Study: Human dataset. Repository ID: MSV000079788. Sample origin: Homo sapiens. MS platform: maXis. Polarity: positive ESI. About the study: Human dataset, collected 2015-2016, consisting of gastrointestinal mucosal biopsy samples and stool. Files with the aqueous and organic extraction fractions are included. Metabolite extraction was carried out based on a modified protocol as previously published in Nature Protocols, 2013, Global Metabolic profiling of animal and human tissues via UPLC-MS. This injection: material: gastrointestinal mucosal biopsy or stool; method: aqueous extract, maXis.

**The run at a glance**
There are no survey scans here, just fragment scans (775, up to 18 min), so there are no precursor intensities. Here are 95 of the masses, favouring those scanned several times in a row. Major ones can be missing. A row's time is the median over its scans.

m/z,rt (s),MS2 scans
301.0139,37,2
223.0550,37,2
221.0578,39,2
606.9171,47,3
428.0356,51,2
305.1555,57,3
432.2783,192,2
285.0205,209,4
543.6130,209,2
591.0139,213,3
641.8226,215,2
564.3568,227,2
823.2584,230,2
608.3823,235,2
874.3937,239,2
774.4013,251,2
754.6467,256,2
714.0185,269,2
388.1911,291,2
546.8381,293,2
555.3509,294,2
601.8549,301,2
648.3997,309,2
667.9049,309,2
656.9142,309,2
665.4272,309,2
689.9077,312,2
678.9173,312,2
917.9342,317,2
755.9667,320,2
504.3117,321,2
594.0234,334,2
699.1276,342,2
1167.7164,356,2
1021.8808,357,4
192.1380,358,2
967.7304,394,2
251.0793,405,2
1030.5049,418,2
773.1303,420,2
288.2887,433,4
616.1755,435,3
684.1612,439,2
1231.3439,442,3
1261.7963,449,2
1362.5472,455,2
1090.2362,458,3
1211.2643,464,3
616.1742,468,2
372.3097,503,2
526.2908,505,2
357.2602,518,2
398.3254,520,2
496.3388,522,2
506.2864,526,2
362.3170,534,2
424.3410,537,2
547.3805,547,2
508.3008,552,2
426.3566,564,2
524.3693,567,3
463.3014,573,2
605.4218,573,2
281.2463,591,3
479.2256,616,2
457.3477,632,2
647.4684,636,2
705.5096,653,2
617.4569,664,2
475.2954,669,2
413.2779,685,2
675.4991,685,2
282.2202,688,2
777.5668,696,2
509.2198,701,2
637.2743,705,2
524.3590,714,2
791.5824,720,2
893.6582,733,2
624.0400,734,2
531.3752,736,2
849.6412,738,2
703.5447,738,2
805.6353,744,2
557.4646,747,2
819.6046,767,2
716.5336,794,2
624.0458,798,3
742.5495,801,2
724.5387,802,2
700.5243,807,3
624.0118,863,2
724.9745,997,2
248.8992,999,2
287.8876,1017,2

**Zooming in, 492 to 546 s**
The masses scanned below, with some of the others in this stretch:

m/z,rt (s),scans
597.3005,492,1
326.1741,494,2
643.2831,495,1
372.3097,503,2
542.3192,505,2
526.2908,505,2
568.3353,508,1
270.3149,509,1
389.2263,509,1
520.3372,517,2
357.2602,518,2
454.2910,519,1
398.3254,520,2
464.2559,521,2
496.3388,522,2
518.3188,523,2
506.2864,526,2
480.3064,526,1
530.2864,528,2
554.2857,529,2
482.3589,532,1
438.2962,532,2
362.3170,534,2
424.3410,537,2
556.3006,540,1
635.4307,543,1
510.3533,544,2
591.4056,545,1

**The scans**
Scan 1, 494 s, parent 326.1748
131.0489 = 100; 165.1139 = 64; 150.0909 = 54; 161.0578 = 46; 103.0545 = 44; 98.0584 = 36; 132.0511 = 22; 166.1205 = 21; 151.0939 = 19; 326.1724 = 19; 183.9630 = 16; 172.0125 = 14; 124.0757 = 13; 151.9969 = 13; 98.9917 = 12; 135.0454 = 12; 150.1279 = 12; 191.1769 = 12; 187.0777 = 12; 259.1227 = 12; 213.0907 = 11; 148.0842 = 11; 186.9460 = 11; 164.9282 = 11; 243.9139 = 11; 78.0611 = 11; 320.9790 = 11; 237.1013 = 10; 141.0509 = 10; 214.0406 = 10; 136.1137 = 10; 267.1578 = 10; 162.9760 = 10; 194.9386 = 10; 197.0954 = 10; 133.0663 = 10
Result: Likely formula C20H23NO3 ([M+H]+, ion C20H24NO3+). (p = 0.71).
Peak formulas, by exact mass:
98.0584 = C5H8NO+
103.0545 = C8H7+
124.0757 = C7H10NO+
131.0489 = C9H7O+
150.0909 = C9H12NO+
150.1279 = C10H16N+
161.0578 = C10H9O2+
197.0954 = C14H13O+
213.0907 = C14H13O2+
326.1724 = precursor
Possible structures for C20H23NO3 [M+H]+ (probability):
O=C(C=CC=CCCC=Cc1ccc2c(c1)OCO2)N1CCCC1: 0.07
CCOC(CNC(=O)C=Cc1ccccc1)c1ccc(OC)cc1: 0.06
none of these: 0.87

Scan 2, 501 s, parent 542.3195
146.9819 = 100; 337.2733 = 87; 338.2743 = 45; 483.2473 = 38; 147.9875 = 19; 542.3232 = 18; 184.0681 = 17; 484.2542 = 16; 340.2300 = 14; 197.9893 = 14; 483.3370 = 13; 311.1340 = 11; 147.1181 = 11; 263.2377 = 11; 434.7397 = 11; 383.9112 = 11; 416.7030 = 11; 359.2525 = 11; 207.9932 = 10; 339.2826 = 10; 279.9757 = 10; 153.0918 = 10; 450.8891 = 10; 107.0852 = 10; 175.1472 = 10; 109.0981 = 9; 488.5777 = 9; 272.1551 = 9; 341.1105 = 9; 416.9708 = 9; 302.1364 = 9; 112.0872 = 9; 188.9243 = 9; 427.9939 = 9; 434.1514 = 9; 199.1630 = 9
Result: A weak lead: LPC 18:2, C26H50NO7P, [M+Na]+. (p = 0.58).
Peak formulas, by exact mass:
107.0852 = C8H11+
146.9819 = C2H5NaO4P+
153.0918 = C9H13O2+
175.1472 = C13H19+
263.2377 = C18H31O+
302.1364 = C10H25NO7P+
341.1105 = C14H23NaO6P+
359.2525 = C21H36NaO3+
483.2473 = C23H41NaO7P+ (C3H9N lost)
542.3232 = precursor

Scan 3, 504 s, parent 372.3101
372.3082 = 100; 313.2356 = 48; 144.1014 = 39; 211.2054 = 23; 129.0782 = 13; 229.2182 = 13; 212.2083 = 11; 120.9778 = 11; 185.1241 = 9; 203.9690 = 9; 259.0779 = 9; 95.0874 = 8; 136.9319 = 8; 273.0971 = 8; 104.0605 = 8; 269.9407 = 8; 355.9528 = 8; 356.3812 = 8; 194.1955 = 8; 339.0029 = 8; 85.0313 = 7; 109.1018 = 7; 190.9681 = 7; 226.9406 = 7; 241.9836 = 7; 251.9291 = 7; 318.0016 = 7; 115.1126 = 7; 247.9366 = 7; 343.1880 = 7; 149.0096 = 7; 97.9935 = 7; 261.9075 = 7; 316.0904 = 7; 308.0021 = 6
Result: The ion is C21H42NO4+.

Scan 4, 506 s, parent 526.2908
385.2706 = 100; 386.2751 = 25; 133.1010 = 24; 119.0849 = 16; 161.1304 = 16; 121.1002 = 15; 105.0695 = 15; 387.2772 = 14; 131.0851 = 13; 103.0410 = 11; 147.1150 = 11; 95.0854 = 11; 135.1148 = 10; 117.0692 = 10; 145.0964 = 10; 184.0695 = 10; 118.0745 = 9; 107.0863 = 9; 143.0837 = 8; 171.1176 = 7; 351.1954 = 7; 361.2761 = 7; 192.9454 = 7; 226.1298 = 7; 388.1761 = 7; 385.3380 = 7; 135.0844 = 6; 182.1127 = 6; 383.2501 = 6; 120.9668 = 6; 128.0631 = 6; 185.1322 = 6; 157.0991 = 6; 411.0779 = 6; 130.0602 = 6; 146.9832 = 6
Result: Best ion formula, uncertain: C27H45NO7P+.

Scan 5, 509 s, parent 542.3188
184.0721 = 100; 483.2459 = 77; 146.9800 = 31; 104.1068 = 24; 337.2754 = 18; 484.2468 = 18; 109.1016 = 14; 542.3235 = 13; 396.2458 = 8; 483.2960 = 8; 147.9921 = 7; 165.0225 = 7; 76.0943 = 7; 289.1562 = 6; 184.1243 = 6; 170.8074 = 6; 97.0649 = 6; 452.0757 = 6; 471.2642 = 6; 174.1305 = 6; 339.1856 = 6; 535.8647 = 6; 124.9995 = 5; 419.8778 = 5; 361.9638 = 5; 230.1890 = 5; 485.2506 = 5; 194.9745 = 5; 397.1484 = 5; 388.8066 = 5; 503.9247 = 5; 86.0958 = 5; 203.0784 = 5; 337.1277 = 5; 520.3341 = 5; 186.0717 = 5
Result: The ion is C26H50NNaO7P+. (p = 0.97).
Peak formulas, by exact mass:
86.0958 = C5H12N+
97.0649 = C6H9O+
104.1068 = C5H14NO+
109.1016 = C8H13+
146.9800 = C2H5NaO4P+
186.0717 = C6H13NNaO4+
483.2459 = C23H41NaO7P+ (C3H9N lost)
542.3235 = precursor

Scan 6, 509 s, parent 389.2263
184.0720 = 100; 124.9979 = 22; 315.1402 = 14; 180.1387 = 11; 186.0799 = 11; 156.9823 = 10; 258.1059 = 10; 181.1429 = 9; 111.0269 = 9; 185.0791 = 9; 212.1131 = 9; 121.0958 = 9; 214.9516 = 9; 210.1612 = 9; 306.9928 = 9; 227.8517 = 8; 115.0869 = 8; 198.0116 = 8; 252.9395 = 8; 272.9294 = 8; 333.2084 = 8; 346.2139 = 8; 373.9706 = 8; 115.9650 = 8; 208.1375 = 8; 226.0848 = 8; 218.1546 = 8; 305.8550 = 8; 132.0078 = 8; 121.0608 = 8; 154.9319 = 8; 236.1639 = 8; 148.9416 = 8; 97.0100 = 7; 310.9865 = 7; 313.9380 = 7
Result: Low-mass fragments fit 121.0958 C4H13N2O2+, 115.0869 C5H11N2O+.

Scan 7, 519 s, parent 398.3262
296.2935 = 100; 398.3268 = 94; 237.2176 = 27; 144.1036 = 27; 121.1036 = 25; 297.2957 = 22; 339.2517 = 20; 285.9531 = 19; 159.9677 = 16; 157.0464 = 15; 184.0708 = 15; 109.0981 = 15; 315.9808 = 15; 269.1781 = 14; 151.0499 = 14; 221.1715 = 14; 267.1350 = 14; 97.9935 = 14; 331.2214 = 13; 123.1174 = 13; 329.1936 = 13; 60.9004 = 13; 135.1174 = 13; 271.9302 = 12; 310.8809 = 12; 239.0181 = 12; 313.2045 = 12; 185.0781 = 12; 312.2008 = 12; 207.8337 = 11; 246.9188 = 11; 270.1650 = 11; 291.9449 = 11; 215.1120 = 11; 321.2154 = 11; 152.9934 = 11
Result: Best ion formula, uncertain: C23H44NO4+. Much of the strong signal is not assigned to this ion.

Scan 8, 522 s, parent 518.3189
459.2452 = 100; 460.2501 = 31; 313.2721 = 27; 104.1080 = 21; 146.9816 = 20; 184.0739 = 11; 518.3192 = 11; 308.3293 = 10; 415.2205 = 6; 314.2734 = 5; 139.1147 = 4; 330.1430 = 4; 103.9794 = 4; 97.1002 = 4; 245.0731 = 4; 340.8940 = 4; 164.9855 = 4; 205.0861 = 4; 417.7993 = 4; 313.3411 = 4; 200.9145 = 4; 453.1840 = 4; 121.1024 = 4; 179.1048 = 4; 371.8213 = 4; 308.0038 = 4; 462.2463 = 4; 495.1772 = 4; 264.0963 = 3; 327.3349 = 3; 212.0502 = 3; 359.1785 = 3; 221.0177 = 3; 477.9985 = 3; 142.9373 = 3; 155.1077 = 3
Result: [M+Na]+ of LPC 16:0, C24H50NO7P. (p = 0.91).
Peak formulas, by exact mass:
97.1002 = C7H13+
104.1080 = C5H14NO+
146.9816 = C2H5NaO4P+
308.3293 = C21H42N+
313.2721 = C19H37O3+
330.1430 = C13H26NNaO5P+
415.2205 = C19H37NaO6P+
459.2452 = C21H41NaO7P+ (C3H9N lost)
518.3192 = precursor

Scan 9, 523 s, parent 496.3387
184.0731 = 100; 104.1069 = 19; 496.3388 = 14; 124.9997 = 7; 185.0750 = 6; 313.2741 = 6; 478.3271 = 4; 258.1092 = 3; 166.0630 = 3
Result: Elutes with scan 8, and together they fit one molecule, C24H50NO7P, as [M+Na]+ there and [M+H]+ here. Level 3: LPC 16:0 | C24H50NO7P | [M+H]+. Branching and the place of the chain on the backbone are not determined.
Peak formulas, by exact mass:
104.1069 = C5H14NO+
124.9997 = C2H6O4P+
184.0731 = C5H15NO4P+
313.2741 = C19H37O3+
478.3271 = C24H49NO6P+ (H2O lost)
496.3388 = precursor

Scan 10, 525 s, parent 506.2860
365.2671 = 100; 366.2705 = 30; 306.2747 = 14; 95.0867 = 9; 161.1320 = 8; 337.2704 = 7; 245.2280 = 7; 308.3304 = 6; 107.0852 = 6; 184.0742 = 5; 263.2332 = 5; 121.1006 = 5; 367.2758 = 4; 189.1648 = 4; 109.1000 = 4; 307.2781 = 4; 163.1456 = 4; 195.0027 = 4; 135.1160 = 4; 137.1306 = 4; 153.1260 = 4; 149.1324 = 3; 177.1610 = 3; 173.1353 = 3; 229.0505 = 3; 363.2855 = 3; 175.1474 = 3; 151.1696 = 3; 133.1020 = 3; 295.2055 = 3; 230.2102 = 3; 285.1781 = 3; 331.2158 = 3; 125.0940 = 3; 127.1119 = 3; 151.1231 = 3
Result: The ion is C24H45NO8P+. (p = 0.98). Class: Glycerophospholipids.
Peak formulas, by exact mass:
107.0852 = C8H11+
109.1000 = C8H13+
121.1006 = C9H13+
161.1320 = C12H17+
189.1648 = C14H21+
308.3304 = C21H42N+
337.2704 = C21H37O3+
365.2671 = C22H37O4+

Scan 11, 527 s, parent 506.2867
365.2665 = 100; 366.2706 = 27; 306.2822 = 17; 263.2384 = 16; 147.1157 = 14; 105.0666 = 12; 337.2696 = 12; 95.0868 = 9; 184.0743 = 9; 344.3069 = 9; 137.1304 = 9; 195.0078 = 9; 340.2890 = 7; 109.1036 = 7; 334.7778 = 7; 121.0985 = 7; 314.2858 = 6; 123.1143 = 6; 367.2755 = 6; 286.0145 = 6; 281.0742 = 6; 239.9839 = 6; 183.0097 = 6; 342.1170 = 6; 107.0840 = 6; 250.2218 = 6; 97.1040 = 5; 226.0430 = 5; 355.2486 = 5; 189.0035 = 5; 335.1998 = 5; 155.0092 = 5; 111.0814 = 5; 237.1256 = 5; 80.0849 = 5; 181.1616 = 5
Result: Best ion formula, uncertain: C24H45NO8P+. (p = 0.82).
Peak formulas, by exact mass:
107.0840 = C8H11+
111.0814 = C7H11O+
147.1157 = C11H15+
155.0092 = C3H8O5P+
263.2384 = C18H31O+
314.2858 = C22H36N+
335.1998 = C16H32O5P+
355.2486 = C20H35O5+
365.2665 = C22H37O4+

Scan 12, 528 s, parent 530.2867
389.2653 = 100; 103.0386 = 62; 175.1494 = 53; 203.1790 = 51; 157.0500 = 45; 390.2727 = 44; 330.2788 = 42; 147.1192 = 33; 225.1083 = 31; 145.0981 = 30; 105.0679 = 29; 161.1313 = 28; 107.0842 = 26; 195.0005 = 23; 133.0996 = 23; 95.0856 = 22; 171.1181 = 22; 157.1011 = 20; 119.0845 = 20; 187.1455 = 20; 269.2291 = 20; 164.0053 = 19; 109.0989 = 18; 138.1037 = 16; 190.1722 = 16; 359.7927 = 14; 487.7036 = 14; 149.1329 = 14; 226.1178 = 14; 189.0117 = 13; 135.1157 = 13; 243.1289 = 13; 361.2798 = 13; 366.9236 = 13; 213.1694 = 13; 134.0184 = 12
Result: Mass differences fit C2H8NO4P to 389.2653. Low-mass fragments fit 157.1011 C12H13+, 149.1329 C11H17+, 103.0386 C4H7O3+, 95.0856 C7H11+.

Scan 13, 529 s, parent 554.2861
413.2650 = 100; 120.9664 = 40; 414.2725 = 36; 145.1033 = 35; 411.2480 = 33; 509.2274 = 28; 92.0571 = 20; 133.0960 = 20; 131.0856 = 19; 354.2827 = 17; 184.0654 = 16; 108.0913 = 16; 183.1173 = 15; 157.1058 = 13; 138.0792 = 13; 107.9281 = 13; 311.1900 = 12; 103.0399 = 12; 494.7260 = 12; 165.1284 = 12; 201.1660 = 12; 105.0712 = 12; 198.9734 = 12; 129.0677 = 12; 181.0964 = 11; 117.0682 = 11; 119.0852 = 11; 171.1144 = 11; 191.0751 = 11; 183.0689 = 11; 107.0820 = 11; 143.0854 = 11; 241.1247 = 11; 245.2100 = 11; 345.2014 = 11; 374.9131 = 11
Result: Mass differences fit C2H7N to 509.2274, C2H8NO4P to 413.2650. Low-mass fragments fit 143.0854 C11H11+, 133.0960 C5H13N2O2+, 131.0856 C10H11+, 119.0852 C9H11+.

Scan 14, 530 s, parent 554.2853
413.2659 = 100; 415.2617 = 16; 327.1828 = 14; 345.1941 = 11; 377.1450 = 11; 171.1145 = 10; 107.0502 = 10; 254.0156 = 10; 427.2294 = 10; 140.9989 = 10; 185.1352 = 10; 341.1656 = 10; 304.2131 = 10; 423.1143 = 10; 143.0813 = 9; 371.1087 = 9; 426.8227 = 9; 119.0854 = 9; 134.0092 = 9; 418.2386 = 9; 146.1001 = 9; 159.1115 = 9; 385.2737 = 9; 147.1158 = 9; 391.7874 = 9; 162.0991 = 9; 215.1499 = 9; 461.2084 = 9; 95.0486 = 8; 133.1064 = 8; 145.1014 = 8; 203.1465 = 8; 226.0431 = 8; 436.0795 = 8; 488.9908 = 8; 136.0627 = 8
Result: Mass differences fit C2H8NO4P to 413.2659. Low-mass fragments fit 145.1014 C11H13+, 119.0854 C9H11+.

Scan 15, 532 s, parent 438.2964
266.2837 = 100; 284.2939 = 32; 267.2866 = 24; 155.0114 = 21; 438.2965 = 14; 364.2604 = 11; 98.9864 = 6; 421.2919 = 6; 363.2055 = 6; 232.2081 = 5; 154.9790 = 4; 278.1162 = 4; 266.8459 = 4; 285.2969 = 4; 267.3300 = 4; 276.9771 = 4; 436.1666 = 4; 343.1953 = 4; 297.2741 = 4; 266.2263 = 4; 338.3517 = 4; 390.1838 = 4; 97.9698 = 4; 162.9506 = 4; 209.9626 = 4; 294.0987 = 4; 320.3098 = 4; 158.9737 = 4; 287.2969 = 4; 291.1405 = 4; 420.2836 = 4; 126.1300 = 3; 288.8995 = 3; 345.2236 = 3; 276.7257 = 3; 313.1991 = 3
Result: A weak lead: LPE O-16:1, C21H44NO6P, [M+H]+. This scan alone may not settle the call. (p = 0.54).
Peak formulas, by exact mass:
266.2837 = C18H36N+
284.2939 = C18H38NO+
364.2604 = C18H39NO4P+ (C3H6O2 lost)
438.2965 = precursor

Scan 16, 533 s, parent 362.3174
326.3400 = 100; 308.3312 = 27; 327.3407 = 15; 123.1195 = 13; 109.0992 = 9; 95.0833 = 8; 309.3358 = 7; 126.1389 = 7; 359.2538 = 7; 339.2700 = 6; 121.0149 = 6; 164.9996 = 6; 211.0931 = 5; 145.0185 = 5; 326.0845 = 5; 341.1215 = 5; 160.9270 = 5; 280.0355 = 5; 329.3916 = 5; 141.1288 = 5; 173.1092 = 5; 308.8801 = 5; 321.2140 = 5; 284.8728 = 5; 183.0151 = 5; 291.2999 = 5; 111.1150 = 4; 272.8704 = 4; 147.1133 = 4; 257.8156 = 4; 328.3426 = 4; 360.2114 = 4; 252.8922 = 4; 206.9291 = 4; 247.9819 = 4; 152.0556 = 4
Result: Best ion formula, uncertain: C21H45ClNO+. (p = 0.55).
Peak formulas, by exact mass:
173.1092 = C10H18Cl+
308.3312 = C21H42N+
326.3400 = C21H44NO+ (HCl lost)

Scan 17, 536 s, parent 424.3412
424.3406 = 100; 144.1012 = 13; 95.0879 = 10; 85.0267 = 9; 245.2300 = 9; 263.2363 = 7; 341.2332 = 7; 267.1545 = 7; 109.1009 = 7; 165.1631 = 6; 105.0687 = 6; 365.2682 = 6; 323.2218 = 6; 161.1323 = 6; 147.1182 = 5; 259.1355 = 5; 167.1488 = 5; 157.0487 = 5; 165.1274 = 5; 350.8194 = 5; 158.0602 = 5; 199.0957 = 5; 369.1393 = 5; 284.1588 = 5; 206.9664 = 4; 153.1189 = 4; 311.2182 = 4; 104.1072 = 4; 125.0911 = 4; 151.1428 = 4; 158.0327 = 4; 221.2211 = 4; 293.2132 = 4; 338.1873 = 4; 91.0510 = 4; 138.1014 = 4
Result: Fragments are those of a acylcarnitine. Mass fits CAR 18:2, C25H45NO4, as [M+H]+.
Peak formulas, by exact mass:
104.1072 = C5H14NO+
105.0687 = C8H9+
109.1009 = C8H13+
144.1012 = C7H14NO2+
157.0487 = C7H9O4+
158.0602 = C10H8NO+
161.1323 = C12H17+
165.1274 = C11H17O+
165.1631 = C12H21+
199.0957 = C10H15O4+
263.2363 = C18H31O+
311.2182 = C18H31O4+
323.2218 = C19H31O4+
365.2682 = C22H37O4+ (C3H9N lost)
424.3406 = precursor

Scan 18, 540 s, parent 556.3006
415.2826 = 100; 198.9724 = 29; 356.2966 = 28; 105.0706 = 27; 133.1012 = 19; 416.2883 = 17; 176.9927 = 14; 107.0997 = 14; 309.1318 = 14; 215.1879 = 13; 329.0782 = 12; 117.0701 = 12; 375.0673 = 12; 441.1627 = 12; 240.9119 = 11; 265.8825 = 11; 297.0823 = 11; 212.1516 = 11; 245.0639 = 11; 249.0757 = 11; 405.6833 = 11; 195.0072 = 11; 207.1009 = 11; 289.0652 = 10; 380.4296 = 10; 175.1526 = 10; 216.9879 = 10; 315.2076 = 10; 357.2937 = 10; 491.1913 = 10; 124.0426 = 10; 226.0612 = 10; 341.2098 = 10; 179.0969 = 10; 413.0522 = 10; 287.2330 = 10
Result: Best ion formula, uncertain: C28H47NO8P+. (p = 0.55).
Peak formulas, by exact mass:
105.0706 = C8H9+
117.0701 = C9H9+
133.1012 = C10H13+
207.1009 = C12H15O3+
216.9879 = C7H6O6P+
226.0612 = C10H13NO3P+
249.0757 = C13H13O5+
315.2076 = C17H32O3P+
329.0782 = C14H18O7P+
356.2966 = C24H38NO+
415.2826 = C26H39O4+
441.1627 = C21H30O8P+

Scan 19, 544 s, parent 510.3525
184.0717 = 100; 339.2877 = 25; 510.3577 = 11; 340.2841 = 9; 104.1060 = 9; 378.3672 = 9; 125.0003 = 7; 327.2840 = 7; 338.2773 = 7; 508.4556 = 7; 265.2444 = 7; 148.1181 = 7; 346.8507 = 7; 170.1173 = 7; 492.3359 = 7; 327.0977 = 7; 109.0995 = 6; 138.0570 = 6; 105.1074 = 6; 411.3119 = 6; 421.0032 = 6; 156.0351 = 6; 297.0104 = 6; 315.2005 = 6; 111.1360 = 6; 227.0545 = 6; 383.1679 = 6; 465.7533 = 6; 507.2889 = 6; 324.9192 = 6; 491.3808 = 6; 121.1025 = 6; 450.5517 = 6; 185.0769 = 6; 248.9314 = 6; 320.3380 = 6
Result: LPC 17:0, C25H52NO7P, [M+H]+; lysophosphatidylcholine by its class-specific fragments.
Peak formulas, by exact mass:
104.1060 = C5H14NO+
125.0003 = C2H6O4P+
170.1173 = C9H16NO2+
184.0717 = C5H15NO4P+
339.2877 = C21H39O3+
340.2841 = C20H38NO3+
510.3577 = precursor

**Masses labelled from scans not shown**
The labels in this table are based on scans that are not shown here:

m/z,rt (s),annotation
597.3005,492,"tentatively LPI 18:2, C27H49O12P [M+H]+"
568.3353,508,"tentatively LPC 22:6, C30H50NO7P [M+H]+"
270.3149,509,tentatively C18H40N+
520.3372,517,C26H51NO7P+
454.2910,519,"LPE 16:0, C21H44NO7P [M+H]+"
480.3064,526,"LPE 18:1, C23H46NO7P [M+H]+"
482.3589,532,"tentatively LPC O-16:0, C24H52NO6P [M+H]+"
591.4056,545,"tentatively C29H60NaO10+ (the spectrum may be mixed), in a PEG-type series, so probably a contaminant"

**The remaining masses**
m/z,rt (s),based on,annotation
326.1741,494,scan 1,probably C20H23NO3 [M+H]+
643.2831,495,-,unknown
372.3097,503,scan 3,probably C21H42NO4+
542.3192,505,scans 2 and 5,"tentatively LPC 18:2, C26H50NO7P [M+Na]+"
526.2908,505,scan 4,tentatively C27H45NO7P+
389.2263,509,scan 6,unknown
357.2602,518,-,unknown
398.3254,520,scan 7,tentatively C23H44NO4+ (the spectrum may be mixed)
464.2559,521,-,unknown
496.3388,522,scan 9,"LPC 16:0, C24H50NO7P [M+H]+"
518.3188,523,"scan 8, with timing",probably [M+Na]+ of the molecule that gives 496.3388 (LPC 16:0)
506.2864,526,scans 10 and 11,C24H45NO8P+
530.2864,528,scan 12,unknown
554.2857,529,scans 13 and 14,unknown
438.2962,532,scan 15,"tentatively LPE O-16:1, C21H44NO6P [M+H]+"
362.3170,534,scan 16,tentatively C21H45ClNO+
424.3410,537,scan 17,"CAR 18:2, C25H45NO4 [M+H]+"
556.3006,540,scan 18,tentatively C28H47NO8P+
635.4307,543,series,"probably a PEG-type polymer or detergent, in a series with steps of C2H4O"
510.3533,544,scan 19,"LPC 17:0, C25H52NO7P [M+H]+"

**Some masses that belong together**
- At 522 s, 2 masses probably come from one molecule, LPC 16:0 (C24H50NO7P): 496.3388 [M+H]+ and 518.3188 [M+Na]+.